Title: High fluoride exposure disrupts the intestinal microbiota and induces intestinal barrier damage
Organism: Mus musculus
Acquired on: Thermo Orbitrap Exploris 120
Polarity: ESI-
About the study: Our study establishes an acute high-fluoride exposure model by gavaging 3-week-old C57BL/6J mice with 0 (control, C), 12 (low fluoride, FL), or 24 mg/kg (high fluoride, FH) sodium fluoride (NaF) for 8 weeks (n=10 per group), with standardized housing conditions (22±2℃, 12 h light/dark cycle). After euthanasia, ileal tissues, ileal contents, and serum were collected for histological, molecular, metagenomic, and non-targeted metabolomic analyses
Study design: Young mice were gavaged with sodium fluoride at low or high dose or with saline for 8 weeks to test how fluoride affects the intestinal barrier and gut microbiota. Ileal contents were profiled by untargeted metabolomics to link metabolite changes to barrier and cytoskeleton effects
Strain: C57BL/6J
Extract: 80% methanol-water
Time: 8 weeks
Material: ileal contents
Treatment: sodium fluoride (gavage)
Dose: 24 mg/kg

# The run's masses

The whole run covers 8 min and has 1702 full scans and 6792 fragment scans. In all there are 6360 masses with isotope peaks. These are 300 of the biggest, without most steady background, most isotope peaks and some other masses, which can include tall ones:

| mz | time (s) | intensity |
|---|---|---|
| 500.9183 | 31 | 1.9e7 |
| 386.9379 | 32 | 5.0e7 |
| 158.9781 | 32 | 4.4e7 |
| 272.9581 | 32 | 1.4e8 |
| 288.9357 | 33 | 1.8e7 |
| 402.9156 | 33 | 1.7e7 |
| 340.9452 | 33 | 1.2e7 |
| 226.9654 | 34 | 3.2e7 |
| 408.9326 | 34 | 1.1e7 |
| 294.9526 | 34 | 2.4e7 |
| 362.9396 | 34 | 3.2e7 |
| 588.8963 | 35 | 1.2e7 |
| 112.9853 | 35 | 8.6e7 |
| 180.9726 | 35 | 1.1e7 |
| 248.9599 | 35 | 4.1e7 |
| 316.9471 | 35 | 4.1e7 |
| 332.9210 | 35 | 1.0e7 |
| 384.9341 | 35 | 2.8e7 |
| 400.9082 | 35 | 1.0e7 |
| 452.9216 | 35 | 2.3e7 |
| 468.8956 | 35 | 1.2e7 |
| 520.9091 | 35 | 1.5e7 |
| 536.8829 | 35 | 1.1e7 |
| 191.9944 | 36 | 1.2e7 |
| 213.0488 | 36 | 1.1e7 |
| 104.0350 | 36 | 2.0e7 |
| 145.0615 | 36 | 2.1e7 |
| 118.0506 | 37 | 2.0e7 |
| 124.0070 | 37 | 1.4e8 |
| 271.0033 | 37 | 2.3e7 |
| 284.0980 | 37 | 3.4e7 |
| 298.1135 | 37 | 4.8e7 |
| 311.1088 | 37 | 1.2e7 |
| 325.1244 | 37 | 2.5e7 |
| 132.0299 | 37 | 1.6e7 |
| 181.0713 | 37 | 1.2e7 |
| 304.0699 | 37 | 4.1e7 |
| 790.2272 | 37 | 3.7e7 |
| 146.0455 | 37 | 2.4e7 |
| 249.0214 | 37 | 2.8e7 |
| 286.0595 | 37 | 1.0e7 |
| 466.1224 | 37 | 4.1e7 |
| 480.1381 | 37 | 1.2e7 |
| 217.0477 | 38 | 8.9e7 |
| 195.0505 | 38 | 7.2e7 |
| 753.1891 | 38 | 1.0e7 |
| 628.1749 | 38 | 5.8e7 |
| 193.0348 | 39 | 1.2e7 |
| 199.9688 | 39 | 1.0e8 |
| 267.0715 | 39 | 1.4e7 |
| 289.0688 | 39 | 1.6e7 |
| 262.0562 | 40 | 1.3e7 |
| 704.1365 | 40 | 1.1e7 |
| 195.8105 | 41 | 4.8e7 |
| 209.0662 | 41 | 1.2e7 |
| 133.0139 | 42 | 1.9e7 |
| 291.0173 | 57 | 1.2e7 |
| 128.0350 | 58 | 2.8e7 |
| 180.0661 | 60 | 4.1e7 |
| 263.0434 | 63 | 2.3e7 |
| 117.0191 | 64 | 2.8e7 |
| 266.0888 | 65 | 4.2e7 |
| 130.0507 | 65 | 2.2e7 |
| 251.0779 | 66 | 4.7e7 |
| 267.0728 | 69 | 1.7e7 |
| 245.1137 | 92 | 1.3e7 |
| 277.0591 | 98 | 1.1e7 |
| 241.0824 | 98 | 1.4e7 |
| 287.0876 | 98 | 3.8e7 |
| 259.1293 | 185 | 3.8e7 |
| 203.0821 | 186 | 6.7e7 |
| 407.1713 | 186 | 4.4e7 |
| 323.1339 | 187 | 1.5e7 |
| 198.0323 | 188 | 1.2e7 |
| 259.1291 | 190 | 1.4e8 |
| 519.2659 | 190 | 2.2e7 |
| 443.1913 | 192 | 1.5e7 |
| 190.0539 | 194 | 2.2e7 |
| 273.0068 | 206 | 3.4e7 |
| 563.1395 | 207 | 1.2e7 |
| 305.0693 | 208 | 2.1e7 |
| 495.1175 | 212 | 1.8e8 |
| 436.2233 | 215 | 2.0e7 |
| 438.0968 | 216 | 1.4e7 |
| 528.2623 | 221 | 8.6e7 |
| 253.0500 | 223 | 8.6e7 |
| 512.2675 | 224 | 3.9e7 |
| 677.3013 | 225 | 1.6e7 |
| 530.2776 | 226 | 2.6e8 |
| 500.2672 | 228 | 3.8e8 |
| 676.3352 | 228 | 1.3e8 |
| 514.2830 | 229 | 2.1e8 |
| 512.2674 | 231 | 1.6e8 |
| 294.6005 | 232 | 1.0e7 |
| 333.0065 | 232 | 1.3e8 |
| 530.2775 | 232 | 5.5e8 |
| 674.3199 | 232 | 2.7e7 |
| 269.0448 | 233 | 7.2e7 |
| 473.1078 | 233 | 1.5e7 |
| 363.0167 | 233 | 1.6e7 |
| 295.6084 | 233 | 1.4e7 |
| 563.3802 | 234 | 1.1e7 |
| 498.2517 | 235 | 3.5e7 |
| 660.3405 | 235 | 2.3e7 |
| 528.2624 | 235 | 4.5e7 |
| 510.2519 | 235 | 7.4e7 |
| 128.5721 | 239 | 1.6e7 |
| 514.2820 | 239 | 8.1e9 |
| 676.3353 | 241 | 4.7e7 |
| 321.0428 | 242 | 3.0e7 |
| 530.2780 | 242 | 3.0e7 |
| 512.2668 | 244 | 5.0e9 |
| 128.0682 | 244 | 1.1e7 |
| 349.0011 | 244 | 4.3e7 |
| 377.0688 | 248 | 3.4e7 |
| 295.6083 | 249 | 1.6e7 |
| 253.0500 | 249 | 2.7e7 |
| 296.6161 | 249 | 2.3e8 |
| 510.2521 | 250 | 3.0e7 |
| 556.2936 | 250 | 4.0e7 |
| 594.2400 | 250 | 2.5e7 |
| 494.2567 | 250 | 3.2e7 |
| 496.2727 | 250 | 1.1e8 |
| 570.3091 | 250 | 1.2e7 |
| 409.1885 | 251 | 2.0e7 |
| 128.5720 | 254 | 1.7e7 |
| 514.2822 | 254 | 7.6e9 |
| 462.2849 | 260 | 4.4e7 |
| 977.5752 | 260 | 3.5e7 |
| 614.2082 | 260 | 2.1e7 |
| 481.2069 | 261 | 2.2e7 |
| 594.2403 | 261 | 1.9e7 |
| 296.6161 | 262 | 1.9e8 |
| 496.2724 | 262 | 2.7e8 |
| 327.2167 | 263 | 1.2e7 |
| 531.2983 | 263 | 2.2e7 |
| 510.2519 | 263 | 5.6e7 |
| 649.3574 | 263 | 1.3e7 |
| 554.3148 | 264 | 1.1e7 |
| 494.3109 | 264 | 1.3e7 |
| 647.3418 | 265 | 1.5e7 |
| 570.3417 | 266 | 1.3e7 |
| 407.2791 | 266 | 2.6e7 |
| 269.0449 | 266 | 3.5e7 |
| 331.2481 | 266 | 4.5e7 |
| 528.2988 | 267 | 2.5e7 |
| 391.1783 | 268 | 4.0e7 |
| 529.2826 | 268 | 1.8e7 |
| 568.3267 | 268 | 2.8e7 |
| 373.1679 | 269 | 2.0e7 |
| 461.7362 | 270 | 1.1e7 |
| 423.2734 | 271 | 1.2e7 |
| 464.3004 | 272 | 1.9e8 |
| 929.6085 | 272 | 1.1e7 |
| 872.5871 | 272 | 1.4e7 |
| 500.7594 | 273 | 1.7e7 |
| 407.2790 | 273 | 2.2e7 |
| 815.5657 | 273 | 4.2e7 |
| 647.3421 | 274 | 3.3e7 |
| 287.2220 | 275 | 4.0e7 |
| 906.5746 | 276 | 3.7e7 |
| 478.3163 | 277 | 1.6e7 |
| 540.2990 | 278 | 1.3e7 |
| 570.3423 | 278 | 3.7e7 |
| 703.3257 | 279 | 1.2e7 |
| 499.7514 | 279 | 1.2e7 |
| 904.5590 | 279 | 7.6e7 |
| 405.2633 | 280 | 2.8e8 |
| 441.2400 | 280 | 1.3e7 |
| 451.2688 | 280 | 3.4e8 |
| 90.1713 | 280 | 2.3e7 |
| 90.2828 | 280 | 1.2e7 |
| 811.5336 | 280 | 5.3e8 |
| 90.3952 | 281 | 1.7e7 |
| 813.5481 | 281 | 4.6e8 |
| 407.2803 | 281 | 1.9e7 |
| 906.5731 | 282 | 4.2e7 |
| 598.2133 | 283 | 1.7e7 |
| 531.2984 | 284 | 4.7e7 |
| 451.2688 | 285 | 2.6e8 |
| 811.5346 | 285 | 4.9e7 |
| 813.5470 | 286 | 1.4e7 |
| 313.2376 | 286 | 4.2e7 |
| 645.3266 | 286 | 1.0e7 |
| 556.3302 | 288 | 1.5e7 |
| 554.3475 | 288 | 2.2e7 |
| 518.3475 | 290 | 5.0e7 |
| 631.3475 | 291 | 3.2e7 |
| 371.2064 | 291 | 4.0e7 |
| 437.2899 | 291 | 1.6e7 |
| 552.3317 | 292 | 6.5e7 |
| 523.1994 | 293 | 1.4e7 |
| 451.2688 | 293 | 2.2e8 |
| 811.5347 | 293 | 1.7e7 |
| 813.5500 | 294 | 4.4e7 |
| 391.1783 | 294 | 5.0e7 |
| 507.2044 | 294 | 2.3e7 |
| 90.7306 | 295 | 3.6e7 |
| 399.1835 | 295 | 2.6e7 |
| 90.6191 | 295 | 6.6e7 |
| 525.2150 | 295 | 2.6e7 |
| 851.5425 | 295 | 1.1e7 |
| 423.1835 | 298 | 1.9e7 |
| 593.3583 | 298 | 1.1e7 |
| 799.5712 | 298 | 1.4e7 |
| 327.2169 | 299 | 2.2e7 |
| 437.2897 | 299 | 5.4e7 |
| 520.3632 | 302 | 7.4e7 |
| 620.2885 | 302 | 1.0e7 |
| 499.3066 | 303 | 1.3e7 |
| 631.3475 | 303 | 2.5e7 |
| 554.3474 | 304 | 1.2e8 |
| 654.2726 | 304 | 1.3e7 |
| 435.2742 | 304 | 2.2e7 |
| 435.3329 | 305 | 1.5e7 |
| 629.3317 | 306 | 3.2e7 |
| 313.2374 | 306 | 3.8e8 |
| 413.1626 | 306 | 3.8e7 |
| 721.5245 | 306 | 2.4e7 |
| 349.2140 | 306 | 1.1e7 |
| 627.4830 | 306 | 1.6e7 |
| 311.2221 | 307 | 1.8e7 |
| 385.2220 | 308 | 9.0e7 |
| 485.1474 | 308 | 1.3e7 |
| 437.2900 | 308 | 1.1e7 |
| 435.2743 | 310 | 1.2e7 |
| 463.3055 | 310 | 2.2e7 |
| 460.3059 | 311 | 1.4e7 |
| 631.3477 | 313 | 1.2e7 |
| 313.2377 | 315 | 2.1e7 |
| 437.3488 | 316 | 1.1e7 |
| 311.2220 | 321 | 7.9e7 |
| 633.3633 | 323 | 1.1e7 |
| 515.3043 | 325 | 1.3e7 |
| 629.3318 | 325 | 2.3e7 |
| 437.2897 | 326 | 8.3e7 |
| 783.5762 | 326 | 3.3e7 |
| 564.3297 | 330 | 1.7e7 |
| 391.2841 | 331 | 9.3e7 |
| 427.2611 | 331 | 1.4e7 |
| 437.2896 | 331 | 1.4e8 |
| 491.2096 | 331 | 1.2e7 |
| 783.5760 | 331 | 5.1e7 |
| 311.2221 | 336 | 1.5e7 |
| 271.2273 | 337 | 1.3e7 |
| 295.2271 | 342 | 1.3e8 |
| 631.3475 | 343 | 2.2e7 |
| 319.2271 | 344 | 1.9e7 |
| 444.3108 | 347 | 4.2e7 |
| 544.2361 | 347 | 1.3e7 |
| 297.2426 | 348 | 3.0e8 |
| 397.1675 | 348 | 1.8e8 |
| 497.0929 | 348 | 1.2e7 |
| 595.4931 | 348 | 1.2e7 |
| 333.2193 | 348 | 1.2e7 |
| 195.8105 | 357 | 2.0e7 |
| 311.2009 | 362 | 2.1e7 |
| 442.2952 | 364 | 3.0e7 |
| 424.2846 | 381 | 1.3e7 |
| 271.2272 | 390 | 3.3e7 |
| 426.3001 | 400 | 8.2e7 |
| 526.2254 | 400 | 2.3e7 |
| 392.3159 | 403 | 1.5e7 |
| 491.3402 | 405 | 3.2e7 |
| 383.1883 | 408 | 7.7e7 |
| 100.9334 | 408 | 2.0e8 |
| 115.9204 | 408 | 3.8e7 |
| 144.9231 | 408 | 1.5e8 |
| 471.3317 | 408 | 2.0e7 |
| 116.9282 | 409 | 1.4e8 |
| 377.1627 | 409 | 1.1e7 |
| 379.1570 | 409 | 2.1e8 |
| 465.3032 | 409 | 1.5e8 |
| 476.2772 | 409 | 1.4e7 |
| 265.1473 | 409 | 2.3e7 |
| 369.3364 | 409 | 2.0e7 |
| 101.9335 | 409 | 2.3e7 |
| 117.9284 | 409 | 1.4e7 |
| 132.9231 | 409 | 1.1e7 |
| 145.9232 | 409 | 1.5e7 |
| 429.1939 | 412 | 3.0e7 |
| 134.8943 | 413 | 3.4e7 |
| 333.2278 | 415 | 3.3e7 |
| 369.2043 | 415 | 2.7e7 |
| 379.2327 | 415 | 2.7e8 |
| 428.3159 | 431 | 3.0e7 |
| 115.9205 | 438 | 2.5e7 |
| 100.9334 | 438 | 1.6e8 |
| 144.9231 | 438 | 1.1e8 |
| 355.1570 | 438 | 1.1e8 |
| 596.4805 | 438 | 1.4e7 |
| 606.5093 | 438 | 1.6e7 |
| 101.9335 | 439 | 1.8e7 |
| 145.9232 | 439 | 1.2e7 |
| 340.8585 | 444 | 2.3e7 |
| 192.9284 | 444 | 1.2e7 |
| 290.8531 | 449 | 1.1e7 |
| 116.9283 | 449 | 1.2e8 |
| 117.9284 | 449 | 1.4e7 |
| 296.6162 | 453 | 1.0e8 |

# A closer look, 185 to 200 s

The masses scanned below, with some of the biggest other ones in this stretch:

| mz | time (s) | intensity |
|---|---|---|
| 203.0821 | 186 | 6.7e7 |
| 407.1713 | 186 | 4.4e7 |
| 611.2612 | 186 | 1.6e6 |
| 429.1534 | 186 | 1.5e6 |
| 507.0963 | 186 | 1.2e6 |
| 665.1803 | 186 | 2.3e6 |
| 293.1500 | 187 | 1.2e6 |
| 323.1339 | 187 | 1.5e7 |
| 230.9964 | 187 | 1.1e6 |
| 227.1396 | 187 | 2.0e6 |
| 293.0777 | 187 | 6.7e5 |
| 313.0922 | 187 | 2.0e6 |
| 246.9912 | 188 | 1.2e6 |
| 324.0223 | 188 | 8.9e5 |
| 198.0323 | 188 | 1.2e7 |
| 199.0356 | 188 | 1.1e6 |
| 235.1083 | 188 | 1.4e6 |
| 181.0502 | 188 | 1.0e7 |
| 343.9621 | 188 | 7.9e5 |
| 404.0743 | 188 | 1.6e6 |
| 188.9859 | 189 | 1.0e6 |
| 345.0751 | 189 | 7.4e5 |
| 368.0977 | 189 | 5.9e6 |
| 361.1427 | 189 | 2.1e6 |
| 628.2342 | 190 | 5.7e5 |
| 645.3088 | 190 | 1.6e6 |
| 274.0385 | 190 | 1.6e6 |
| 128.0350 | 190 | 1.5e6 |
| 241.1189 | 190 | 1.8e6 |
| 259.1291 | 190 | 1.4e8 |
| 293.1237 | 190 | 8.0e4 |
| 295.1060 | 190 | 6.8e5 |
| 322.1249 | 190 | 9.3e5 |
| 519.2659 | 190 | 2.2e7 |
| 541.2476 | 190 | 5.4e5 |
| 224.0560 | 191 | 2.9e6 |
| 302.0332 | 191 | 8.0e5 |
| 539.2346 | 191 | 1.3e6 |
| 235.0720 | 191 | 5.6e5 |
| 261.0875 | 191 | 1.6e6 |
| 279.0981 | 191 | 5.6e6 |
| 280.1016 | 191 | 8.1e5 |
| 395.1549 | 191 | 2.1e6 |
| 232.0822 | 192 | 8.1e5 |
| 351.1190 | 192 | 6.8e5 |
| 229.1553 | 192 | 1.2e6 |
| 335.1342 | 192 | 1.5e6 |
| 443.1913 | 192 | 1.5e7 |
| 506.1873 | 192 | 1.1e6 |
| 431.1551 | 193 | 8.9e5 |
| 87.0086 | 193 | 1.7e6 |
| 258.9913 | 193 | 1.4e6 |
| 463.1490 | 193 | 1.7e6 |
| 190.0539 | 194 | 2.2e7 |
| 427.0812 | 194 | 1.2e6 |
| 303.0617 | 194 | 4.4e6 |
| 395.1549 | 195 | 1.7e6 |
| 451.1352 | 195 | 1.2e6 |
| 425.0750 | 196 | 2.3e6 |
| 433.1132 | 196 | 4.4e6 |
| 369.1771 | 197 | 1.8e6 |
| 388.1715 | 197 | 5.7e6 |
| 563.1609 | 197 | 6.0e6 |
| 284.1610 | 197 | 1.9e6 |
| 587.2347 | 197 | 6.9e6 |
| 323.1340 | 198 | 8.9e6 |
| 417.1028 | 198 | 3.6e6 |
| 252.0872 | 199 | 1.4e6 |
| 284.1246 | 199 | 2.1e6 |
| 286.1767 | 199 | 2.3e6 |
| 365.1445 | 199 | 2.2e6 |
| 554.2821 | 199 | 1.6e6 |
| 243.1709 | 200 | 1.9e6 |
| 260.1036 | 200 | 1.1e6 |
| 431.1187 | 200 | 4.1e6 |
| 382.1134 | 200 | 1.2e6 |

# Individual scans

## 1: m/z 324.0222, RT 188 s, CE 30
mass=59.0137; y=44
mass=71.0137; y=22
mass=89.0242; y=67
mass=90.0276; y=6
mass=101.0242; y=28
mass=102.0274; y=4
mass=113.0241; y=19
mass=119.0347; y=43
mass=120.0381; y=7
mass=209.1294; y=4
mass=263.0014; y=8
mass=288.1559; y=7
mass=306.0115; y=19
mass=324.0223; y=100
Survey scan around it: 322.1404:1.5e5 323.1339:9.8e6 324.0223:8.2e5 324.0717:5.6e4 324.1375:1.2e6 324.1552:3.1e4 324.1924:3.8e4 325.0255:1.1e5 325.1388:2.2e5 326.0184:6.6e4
[M-H]- of C11H11N5O3S2; best candidate, uncertain: Urothion, CSc1c(C(O)CO)sc2nc3nc(N)[nH]c(=O)c3nc12. A better scan would help confirm this. The spectrum may be mixed.
Structure candidates for C11H11N5O3S2 [M-H]-, most likely first: Urothion, CSc1c(C(O)CO)sc2nc3nc(N)[nH]c(=O)c3nc12 (66%); other (34%)
Peak formulas, by exact mass: 59.0137 C2H3O2-; 71.0137 C3H3O2-; 89.0242 C3H5O3-; 101.0242 C4H5O3-; 113.0241 C5H5O3-; 306.0115 C11H8N5O2S2- loss of H2O; 324.0223 C11H10N5O3S2- (precursor)

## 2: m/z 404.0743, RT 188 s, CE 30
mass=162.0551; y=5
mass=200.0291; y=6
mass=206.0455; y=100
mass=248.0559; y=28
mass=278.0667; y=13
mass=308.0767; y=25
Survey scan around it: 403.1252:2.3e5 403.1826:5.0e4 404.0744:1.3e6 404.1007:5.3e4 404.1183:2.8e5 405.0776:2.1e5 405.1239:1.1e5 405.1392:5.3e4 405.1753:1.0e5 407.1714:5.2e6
C16H19ClNO9-; most likely C16H19NO9 as [M+Cl]-. No structure assigned.
Peak formulas, by exact mass: 162.0551 C9H8NO2-; 206.0455 C10H8NO4- loss of C6H11ClO5; 248.0559 C12H10NO5- loss of C4H9ClO4; 278.0667 C13H12NO6- loss of C3H7ClO3; 308.0767 C14H14NO7- loss of C2H5ClO2

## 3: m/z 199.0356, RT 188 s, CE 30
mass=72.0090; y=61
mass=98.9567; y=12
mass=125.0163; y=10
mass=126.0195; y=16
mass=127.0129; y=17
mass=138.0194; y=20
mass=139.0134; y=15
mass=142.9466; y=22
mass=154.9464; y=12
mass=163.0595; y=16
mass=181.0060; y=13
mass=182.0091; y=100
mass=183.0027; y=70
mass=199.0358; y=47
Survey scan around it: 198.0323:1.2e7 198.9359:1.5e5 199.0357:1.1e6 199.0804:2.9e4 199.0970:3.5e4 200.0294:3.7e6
Ion formula C9H9ClNO2-; adduct and structure open. The selected precursor is its M+1 isotope peak.

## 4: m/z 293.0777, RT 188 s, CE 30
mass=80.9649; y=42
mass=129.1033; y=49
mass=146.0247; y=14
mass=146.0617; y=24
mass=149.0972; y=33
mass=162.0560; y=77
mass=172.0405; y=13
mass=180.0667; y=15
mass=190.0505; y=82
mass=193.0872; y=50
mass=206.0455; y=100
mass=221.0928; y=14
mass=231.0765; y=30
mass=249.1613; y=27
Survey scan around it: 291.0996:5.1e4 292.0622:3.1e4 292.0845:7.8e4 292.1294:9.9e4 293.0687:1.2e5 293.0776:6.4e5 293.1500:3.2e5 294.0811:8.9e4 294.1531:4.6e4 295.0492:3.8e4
Ranked ion formulas (unconfirmed): C13H13N2O6-, score 0.68. Under C13H13N2O6-: assigned product ions: 231.0765 C12H11N2O3-, 221.0928 C11H13N2O3-, 206.0455 C10H8NO4-, 193.0872 C11H13O3-, 190.0505 C10H8NO3-, 180.0667 C9H10NO3-, 172.0405 C10H6NO2-, 162.0560 C9H8NO2-, 149.0972 C10H13O-, 146.0617 C9H8NO-.

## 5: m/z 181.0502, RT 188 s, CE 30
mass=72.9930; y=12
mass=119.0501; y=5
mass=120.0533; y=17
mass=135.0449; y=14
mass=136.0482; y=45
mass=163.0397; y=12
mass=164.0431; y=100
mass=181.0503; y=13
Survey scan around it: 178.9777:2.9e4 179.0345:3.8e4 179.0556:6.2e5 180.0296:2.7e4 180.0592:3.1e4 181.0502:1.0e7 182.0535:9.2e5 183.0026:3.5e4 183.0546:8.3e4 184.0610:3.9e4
Ion formula C9H9O4-; adduct and structure open. A better scan would help confirm this. Some main peaks are unassigned, so the spectrum may be mixed.

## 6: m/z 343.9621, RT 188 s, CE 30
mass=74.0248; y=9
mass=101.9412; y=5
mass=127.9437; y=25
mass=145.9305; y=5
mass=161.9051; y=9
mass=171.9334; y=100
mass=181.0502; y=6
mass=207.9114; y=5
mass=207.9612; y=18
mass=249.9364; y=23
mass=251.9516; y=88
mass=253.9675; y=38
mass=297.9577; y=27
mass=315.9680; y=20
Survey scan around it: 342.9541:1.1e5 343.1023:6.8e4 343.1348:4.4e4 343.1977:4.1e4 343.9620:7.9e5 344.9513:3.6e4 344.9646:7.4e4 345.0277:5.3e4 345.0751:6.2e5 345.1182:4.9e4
Likely inorganic or metal-containing ion.

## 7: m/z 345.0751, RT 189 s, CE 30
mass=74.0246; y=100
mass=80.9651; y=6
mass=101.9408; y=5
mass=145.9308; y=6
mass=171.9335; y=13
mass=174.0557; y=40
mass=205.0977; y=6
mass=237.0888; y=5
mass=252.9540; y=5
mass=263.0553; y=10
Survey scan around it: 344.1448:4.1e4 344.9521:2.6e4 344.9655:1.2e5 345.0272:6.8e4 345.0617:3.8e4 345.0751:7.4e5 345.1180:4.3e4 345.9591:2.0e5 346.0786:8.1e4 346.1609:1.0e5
Ranked ion formulas (unconfirmed): C13H17N2O7S-, score 0.77. If right, neutral C13H18N2O7S, [M-H]-. Under C13H17N2O7S-: fragment formulas: 263.0553 C13H11O6-, 205.0977 C11H13N2O2-, 174.0557 C10H8NO2-, 80.9651 HO3S-, 74.0246 C2H4NO2-.

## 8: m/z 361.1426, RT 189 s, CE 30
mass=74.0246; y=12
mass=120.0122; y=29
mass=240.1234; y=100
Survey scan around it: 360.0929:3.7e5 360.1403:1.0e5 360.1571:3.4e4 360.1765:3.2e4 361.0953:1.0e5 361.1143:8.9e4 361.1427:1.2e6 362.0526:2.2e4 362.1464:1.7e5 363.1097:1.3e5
Ion formula probably C15H25N2O6S-.
Peak formulas, by exact mass: 74.0246 C2H4NO2-; 120.0122 C3H6NO2S-; 240.1234 C12H18NO4- loss of C3H7NO2S

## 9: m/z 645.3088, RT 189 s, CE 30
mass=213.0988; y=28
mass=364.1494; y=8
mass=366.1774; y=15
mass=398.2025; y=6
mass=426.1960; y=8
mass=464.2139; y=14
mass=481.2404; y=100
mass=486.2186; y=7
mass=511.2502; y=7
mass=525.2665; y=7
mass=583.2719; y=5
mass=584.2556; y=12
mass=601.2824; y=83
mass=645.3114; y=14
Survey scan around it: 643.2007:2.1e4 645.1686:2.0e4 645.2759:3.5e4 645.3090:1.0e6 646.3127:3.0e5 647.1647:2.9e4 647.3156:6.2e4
Ranked ion formulas (unconfirmed): C34H44F3N4O3S-, score 0.11.

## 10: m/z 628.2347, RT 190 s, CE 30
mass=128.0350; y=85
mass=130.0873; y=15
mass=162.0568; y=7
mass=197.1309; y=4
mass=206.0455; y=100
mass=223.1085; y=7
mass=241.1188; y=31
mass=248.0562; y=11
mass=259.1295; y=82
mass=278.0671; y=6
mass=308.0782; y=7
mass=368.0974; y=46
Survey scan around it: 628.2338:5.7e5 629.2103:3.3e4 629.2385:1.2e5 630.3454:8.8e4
By mass alone: 130.0873 C6H12NO2-, 128.0350 C5H6NO3-.

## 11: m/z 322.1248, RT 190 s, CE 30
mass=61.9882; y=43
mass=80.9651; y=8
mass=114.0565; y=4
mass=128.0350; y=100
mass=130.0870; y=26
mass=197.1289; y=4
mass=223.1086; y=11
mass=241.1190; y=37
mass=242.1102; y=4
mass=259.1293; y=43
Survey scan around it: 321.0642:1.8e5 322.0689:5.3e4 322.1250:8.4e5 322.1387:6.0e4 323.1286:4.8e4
By mass alone: 130.0870 C6H12NO2-, 128.0350 C5H6NO3-.

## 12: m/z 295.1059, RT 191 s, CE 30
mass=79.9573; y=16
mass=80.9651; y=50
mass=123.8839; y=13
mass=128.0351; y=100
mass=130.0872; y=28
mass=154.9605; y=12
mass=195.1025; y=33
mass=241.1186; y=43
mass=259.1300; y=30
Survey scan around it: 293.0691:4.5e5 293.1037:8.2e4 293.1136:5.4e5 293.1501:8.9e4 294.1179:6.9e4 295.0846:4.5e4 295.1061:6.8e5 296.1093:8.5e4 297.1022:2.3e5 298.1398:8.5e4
Likely gamma-Glutamylleucine, CC(C)CC(NC(=O)CCC(N)C(=O)O)C(=O)O or a close isomer (C11H20N2O5, [M+Cl]-). Likely class: Carboxylic acids and derivatives.
Structure candidates for C11H20N2O5 [M+Cl]-, most likely first: gamma-Glutamylleucine, CC(C)CC(NC(=O)CCC(N)C(=O)O)C(=O)O (44%); gamma-Glu-Ile, CCC(C)C(NC(=O)CCC(N)C(=O)O)C(=O)O (11%); 2-[[(4S)-4-amino-4-carboxybutanoyl]amino]hexanoic acid, CCCCC(NC(=O)CCC(N)C(=O)O)C(=O)O (4%); Leu-Glu, CC(C)CC(N)C(=O)NC(CCC(=O)O)C(=O)O (4%); Glu-Leu, CC(C)CC(NC(=O)C(N)CCC(=O)O)C(=O)O (4%); other (33%)
Peak formulas, by exact mass: 128.0351 C5H6NO3- loss of C6H14ClNO2; 130.0872 C6H12NO2- loss of C5H8ClNO3; 195.1025 C11H15O3-; 241.1186 C11H17N2O4-; 259.1300 C11H19N2O5- loss of HCl

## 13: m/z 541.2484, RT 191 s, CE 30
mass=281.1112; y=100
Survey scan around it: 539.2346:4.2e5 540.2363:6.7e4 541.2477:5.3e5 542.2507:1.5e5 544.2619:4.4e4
Comes out with scan 12, and the two masses fit one molecule, C11H20N2O5, as [M+Cl]- there and [2M+Na-2H]- here. The ion is then C22H38N4NaO10-.
Peak formulas, by exact mass: 281.1112 C11H18N2NaO5-

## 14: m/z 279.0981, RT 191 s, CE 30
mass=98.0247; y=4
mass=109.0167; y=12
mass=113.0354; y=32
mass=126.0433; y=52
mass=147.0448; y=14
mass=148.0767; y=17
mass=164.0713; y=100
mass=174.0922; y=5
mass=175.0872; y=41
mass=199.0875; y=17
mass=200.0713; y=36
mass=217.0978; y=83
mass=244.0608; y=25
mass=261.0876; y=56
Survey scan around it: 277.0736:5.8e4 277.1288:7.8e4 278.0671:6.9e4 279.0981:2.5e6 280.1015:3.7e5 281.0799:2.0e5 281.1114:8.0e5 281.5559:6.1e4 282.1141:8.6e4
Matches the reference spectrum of Asp-Phe. Formula C13H16N2O5, ion [M-H]-, structure NC(CC(=O)O)C(O)=NC(Cc1ccccc1)C(=O)O. Belongs to Organic acids and derivatives > Carboxylic acids and derivatives.
Peak formulas, by exact mass: 98.0247 C4H4NO2- loss of C9H11NO3; 109.0167 C5H3NO2-•; 113.0354 C4H5N2O2- loss of C9H10O3; 126.0433 C5H6N2O2-•; 147.0448 C9H7O2- (piece *C(Cc1ccccc1)C(=O)O); 148.0767 C9H10NO- loss of C4H5NO4; 164.0713 C9H10NO2- loss of C4H5NO3; 174.0922 C11H12NO- loss of C2H3NO4; 175.0872 C10H11N2O- loss of C3H4O4; 199.0875 C12H11N2O- loss of CH4O4; 200.0713 C12H10NO2- loss of CH5NO3; 217.0978 C12H13N2O2- loss of CH2O3; 244.0608 C13H10NO4- loss of H2O + NH3; 261.0876 C13H13N2O4- loss of H2O

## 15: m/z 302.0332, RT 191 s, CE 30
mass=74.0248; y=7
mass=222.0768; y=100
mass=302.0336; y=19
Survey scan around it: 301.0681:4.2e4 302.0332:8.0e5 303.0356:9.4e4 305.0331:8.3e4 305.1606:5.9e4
C11H12NO7S-; most likely C11H13NO7S as [M-H]-. No structure assigned. Likely class: Carboxylic acids and derivatives.
Peak formulas, by exact mass: 74.0248 C2H4NO2-; 222.0768 C11H12NO4- loss of SO3; 302.0336 C11H12NO7S- (precursor)

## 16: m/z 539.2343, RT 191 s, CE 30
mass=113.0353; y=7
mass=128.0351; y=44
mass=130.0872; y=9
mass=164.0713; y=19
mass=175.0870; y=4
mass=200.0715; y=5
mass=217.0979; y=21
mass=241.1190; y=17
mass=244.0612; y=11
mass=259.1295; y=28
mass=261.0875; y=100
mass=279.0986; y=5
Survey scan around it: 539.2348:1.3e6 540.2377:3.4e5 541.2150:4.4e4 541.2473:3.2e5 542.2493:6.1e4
Ranked ion formulas (unconfirmed): C24H35N4O10-, score 0.52. If right, neutral C24H36N4O10, [M-H]-. Under C24H35N4O10-: assigned ions: 279.0986 C13H15N2O5-, 261.0875 C13H13N2O4-, 259.1295 C11H19N2O5-, 244.0612 C13H10NO4-, 241.1190 C11H17N2O4-, 217.0979 C12H13N2O2-, 200.0715 C12H10NO2-, 175.0870 C10H11N2O-, 164.0713 C9H10NO2-, 130.0872 C6H12NO2-, 128.0351 C5H6NO3-, 113.0353 C4H5N2O2-.

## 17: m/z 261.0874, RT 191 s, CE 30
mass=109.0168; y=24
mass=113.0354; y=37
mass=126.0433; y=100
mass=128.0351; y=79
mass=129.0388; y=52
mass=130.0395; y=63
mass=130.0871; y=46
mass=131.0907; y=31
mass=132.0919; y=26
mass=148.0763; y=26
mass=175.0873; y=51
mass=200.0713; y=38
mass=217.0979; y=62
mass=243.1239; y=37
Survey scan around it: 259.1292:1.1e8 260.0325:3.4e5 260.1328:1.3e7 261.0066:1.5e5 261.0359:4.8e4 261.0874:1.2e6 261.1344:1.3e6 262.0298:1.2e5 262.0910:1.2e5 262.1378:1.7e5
Appears at about the same time as scan 14, and together they fit one molecule, C13H16N2O5, as [M-H]- there and [M-H-H2O]- here. The ion is then C13H13N2O4-.
Peak formulas, by exact mass: 109.0168 C5H3NO2-•; 113.0354 C4H5N2O2- loss of C9H8O2; 126.0433 C5H6N2O2-•; 128.0351 C5H6NO3- loss of C8H7NO; 148.0763 C9H10NO- loss of C4H3NO3; 175.0873 C10H11N2O- loss of C3H2O3; 200.0713 C12H10NO2- loss of CH3NO2; 217.0979 C12H13N2O2- loss of CO2

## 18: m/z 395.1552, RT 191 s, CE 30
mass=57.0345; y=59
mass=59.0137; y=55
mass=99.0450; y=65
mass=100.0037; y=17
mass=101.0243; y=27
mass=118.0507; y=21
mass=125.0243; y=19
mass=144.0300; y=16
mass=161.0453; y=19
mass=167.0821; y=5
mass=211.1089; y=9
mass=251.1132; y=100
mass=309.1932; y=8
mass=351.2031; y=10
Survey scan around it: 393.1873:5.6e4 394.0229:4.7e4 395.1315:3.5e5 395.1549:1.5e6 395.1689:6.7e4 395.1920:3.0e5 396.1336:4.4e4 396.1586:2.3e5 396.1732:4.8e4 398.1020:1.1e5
C16H27O11-; most likely C16H28O11 as [M-H]-. No structure assigned.
Structure candidates for C16H28O11 [M-H]-, most likely first: CC(O)C(C)OC1OC(COC(=O)CC(C)(O)CC(=O)O)C(O)C(O)C1O (in silico) (12%); other (88%)
Peak formulas, by exact mass: 57.0345 C3H5O-; 59.0137 C2H3O2-; 99.0450 C5H7O2-; 101.0243 C4H5O3-; 125.0243 C6H5O3-; 161.0453 C6H9O5-; 251.1132 C10H19O7- loss of C6H8O4

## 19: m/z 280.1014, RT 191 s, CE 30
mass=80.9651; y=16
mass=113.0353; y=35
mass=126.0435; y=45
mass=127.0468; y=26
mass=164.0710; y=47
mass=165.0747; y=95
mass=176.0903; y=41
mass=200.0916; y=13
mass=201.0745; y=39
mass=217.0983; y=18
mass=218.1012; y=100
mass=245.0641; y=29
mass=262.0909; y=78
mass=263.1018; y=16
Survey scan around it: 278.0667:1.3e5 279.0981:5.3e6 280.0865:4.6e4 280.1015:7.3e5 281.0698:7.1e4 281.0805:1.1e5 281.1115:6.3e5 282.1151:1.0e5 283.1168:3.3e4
Ion formula C13H15N2O5-; adduct and structure open. The selected precursor is its M+1 isotope peak.

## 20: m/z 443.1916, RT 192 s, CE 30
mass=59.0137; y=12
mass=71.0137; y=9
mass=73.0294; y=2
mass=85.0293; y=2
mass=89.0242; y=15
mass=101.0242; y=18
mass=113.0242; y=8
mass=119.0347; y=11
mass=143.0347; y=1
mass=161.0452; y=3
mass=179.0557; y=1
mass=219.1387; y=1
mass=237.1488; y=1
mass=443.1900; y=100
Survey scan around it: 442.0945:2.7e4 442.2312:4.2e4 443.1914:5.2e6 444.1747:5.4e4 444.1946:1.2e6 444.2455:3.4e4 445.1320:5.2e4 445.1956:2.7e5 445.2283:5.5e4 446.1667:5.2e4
Ion formula C21H31O10-; adduct and structure open. Likely class: Prenol lipids.
Peak formulas, by exact mass: 59.0137 C2H3O2-; 71.0137 C3H3O2-; 73.0294 C3H5O2-; 85.0293 C4H5O2-; 89.0242 C3H5O3-; 101.0242 C4H5O3-; 113.0242 C5H5O3-; 119.0347 C4H7O4-; 143.0347 C6H7O4-; 161.0452 C6H9O5-; 179.0557 C6H11O6-; 219.1387 C14H19O2-; 237.1488 C14H21O3-; 443.1900 C21H31O10- (precursor)

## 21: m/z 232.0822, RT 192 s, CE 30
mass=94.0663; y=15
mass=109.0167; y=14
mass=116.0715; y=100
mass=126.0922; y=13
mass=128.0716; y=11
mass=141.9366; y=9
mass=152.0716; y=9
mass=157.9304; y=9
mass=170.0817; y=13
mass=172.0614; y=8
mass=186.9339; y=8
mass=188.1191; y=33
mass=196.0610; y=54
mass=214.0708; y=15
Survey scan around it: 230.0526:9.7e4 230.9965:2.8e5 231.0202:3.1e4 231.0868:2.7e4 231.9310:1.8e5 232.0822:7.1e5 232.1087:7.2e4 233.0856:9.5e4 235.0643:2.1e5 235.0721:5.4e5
[M-H]- of C9H15NO6, probably CC(C)C(NC(=O)C(O)CC(=O)O)C(=O)O. Likely class: Carboxylic acids and derivatives.
Structure candidates for C9H15NO6 [M-H]-, most likely first: CC(C)C(NC(=O)C(O)CC(=O)O)C(=O)O (71%); other (29%)
Peak formulas, by exact mass: 94.0663 C6H8N- loss of C3H6O6; 109.0167 C5H3NO2-•; 116.0715 C5H10NO2- (piece *NC(C(=O)O)C(C)C); 126.0922 C7H12NO- loss of C2H2O5; 128.0716 C6H10NO2- loss of C3H4O4; 152.0716 C8H10NO2- loss of CH4O4; 170.0817 C8H12NO3- loss of CH2O3; 172.0614 C7H10NO4- (piece *C(O)C(=O)NC(C(=O)O)C(C)C); 196.0610 C9H10NO4- loss of 2 H2O; 214.0708 C9H12NO5- loss of H2O

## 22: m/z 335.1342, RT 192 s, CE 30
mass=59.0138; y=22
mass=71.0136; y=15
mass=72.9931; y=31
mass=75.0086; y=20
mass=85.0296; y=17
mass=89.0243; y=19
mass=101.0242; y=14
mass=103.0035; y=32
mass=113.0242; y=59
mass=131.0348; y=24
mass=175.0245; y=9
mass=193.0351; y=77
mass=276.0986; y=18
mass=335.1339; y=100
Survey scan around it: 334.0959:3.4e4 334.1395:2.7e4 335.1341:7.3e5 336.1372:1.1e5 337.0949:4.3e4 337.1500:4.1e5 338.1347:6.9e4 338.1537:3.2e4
C14H23O9-; most likely C14H24O9 as [M-H]-. No structure assigned.
Peak formulas, by exact mass: 59.0138 C2H3O2-; 71.0136 C3H3O2-; 72.9931 C2HO3-; 75.0086 C2H3O3-; 85.0296 C4H5O2-; 89.0243 C3H5O3-; 101.0242 C4H5O3-; 103.0035 C3H3O4-; 113.0242 C5H5O3-; 131.0348 C5H7O4-; 175.0245 C6H7O6- loss of C8H16O3; 193.0351 C6H9O7- loss of C8H14O2; 335.1339 C14H23O9- (precursor)

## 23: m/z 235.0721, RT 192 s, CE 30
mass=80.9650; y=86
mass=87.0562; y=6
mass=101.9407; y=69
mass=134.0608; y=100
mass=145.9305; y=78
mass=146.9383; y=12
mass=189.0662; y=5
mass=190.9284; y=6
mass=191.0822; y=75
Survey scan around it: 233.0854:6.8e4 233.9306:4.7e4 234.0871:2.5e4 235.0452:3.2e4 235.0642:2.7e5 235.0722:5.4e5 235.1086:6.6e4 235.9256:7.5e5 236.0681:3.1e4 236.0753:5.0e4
Losses from the precursor: CO2 to 191.0822. By mass alone: 87.0562 C3H7N2O-.

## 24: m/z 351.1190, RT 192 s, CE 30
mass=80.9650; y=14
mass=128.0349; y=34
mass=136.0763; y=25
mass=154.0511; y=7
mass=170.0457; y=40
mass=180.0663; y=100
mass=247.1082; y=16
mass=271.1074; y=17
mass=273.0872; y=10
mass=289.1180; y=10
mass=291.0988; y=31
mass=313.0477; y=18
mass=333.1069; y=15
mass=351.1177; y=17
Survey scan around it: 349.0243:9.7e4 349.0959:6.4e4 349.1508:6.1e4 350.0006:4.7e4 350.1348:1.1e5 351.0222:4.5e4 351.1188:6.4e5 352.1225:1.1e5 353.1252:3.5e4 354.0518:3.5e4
Ion formula C16H19N2O7-; adduct and structure open. Likely class: Carboxylic acids and derivatives.
Peak formulas, by exact mass: 128.0349 C5H6NO3-; 136.0763 C8H10NO-; 154.0511 C7H8NO3- loss of C9H11NO4; 170.0457 C7H8NO4- loss of C9H11NO3; 180.0663 C9H10NO3- loss of C7H9NO4; 247.1082 C13H15N2O3- loss of C3H4O4; 271.1074 C15H15N2O3- loss of CH4O4; 273.0872 C14H13N2O4- loss of C2H6O3; 289.1180 C15H17N2O4- loss of CH2O3; 291.0988 C14H15N2O5- loss of C2H4O2; 351.1177 C16H19N2O7- (precursor)

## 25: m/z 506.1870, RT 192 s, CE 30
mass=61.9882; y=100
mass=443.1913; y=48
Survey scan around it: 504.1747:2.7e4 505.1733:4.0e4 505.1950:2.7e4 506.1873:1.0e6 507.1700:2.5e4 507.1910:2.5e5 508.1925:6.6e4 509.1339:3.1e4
Formula only (level 4): ion C21H32NO13-; adduct uncertain.

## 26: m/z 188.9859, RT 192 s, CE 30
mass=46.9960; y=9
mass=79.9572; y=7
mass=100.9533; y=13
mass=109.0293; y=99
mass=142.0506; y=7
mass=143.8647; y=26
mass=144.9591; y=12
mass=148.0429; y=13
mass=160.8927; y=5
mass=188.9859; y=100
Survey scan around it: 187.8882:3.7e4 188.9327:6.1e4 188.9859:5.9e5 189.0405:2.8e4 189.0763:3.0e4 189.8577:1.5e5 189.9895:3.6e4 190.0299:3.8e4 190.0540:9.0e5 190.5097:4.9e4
C6H5O5S-; most likely C6H6O5S as [M-H]-. No structure assigned.
Structure candidates for C6H6O5S [M-H]-, most likely first: Pyrocatechol sulfate, O=S(=O)(O)Oc1ccccc1O (32%); Quinol sulfate, O=S(=O)(O)Oc1ccc(O)cc1 (6%); 1-hydroxy-4-oxocyclohexa-2,5-diene-1-sulfonic acid, O=C1C=CC(O)(S(=O)(=O)O)C=C1 (4%); other (58%)
Peak formulas, by exact mass: 109.0293 C6H5O2- loss of SO3; 144.9591 C4HO4S- loss of C2H4O; 188.9859 C6H5O5S- (precursor)

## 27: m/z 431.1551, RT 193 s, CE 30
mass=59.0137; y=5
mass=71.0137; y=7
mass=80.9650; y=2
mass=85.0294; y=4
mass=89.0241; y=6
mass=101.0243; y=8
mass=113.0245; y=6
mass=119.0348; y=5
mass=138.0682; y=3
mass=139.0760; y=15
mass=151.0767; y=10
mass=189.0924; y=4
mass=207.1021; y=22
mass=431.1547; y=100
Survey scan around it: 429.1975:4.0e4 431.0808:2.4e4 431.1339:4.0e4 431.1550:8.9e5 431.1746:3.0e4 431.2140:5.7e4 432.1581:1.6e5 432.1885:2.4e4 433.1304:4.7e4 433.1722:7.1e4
C19H27O11-; most likely C19H28O11 as [M-H]-. No structure assigned.
Peak formulas, by exact mass: 59.0137 C2H3O2-; 71.0137 C3H3O2-; 85.0294 C4H5O2-; 89.0241 C3H5O3-; 101.0243 C4H5O3-; 113.0245 C5H5O3-; 119.0348 C4H7O4-; 138.0682 C8H10O2-•; 139.0760 C8H11O2-; 151.0767 C9H11O2-; 189.0924 C12H13O2-; 207.1021 C12H15O3-; 431.1547 C19H27O11- (precursor)

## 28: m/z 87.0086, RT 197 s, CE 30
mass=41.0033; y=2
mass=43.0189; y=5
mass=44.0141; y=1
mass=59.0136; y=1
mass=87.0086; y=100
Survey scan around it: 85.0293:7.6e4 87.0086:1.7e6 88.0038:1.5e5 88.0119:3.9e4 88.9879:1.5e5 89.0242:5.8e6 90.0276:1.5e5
Ion formula C3H3O3-; adduct and structure open. Possibly formed in the source.
Peak formulas, by exact mass: 41.0033 C2HO- loss of CH2O2; 43.0189 C2H3O- loss of CO2; 59.0136 C2H3O2- loss of CO; 87.0086 C3H3O3- (precursor)

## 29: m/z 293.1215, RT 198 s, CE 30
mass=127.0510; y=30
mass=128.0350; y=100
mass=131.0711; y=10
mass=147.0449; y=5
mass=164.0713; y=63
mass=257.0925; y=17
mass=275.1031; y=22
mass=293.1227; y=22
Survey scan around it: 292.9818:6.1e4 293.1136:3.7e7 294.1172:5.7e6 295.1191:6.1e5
By mass alone: 131.0711 C6H11O3-, 128.0350 C5H6NO3-, 127.0510 C5H7N2O2-. The spectrum may be mixed.

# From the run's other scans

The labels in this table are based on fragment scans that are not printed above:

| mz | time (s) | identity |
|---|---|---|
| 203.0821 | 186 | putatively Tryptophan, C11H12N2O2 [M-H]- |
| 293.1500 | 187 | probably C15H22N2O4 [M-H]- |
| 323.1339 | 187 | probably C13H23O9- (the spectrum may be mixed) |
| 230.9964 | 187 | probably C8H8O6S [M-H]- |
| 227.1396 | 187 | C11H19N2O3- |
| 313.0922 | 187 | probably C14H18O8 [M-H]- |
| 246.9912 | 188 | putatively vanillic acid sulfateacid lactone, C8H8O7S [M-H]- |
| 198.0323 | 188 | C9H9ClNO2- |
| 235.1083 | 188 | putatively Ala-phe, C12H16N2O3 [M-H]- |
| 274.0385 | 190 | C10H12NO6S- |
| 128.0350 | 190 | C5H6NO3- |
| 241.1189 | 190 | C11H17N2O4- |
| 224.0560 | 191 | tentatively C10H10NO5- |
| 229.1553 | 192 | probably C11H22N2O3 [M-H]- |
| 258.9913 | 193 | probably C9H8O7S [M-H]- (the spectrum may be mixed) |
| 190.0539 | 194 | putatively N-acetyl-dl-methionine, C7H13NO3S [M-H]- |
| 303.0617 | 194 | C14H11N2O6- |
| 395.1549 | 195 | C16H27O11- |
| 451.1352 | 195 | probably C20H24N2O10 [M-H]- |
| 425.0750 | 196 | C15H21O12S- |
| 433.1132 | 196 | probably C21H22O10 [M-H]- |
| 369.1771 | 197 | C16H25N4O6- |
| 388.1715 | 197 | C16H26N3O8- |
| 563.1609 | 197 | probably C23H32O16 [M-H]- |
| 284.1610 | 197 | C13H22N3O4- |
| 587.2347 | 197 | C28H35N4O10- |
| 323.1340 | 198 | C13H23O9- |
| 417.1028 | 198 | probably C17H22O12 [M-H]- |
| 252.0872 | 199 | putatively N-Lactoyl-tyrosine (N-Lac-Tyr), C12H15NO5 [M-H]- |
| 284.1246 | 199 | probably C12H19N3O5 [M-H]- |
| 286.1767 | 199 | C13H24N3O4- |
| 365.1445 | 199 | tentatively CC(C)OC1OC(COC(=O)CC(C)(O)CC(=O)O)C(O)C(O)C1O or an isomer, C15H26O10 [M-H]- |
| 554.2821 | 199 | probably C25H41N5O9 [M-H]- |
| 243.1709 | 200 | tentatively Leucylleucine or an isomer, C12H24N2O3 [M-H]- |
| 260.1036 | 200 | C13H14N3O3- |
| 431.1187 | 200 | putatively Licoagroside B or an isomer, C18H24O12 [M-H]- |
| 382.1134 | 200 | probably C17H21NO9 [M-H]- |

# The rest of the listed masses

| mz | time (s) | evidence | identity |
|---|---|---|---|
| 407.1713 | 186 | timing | probably [2M-H]- of the molecule that gives 203.0821 (putatively Tryptophan) |
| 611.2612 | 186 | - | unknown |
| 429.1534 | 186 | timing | probably [2M+Na-2H]- of the molecule that gives 203.0821 (putatively Tryptophan) |
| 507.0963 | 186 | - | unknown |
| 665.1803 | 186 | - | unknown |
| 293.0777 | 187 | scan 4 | unknown |
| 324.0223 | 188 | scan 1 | tentatively Urothion, C11H11N5O3S2 [M-H]- (the spectrum may be mixed) |
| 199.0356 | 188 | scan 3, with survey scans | probably an isotope peak of 198.0323 |
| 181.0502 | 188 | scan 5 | probably C9H9O4- (the spectrum may be mixed) |
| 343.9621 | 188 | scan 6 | probably an inorganic or metal-containing ion |
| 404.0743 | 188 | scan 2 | probably C16H19NO9 [M+Cl]- |
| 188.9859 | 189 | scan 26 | probably C6H6O5S [M-H]- |
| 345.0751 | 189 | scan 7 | unknown |
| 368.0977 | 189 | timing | probably [M-H]- of the molecule that gives 404.0743 (C16H19NO9) |
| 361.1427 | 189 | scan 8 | tentatively C15H25N2O6S- |
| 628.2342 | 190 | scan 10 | unknown |
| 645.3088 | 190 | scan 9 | unknown |
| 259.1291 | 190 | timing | probably [M-H]- of the molecule that gives 295.1060 (likely gamma-Glutamylleucine or an isomer) |
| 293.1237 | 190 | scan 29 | unknown |
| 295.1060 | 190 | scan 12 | likely gamma-Glutamylleucine or an isomer, C11H20N2O5 [M+Cl]- |
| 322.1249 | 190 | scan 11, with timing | probably [M+NO3]- of the molecule that gives 295.1060 (likely gamma-Glutamylleucine or an isomer) |
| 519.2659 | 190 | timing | probably [2M-H]- of the molecule that gives 295.1060 (likely gamma-Glutamylleucine or an isomer) |
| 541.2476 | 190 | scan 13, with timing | probably [2M+Na-2H]- of the molecule that gives 295.1060 (likely gamma-Glutamylleucine or an isomer) |
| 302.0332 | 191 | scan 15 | probably C11H13NO7S [M-H]- |
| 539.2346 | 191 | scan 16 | unknown |
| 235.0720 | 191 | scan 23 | unknown |
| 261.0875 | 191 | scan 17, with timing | probably [M-H-H2O]- of the molecule that gives 279.0981 (putatively Asp-Phe) |
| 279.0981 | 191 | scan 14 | putatively Asp-Phe, C13H16N2O5 [M-H]- |
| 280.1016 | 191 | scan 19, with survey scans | probably an isotope peak of 279.0981 |
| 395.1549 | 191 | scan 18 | probably C16H28O11 [M-H]- |
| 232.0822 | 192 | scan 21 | likely CC(C)C(NC(=O)C(O)CC(=O)O)C(=O)O, C9H15NO6 [M-H]- |
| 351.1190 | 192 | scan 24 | C16H19N2O7- |
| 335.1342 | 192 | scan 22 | probably C14H24O9 [M-H]- |
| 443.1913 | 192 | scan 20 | C21H31O10- |
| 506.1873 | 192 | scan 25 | C21H32NO13- |
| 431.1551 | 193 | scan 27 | probably C19H28O11 [M-H]- |
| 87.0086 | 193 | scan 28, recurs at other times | C3H3O3- (perhaps background, or a peak's tail) |
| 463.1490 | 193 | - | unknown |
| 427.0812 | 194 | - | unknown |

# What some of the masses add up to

- At 186 s, 3 masses probably come from one molecule, putatively Tryptophan (C11H12N2O2): 203.0821 [M-H]-, 407.1713 [2M-H]- and 429.1534 [2M+Na-2H]-.
- At 188 s, 2 masses probably come from one molecule, C16H19NO9: 404.0743 [M+Cl]- and 368.0977 [M-H]-.
- At 190 s, 5 masses probably come from one molecule, likely gamma-Glutamylleucine or an isomer (C11H20N2O5): 295.1060 [M+Cl]-, 259.1291 [M-H]-, 322.1249 [M+NO3]-, 519.2659 [2M-H]- and 541.2476 [2M+Na-2H]-.
- At 191 s, 2 masses probably come from one molecule, putatively Asp-Phe (C13H16N2O5): 279.0981 [M-H]- and 261.0875 [M-H-H2O]-.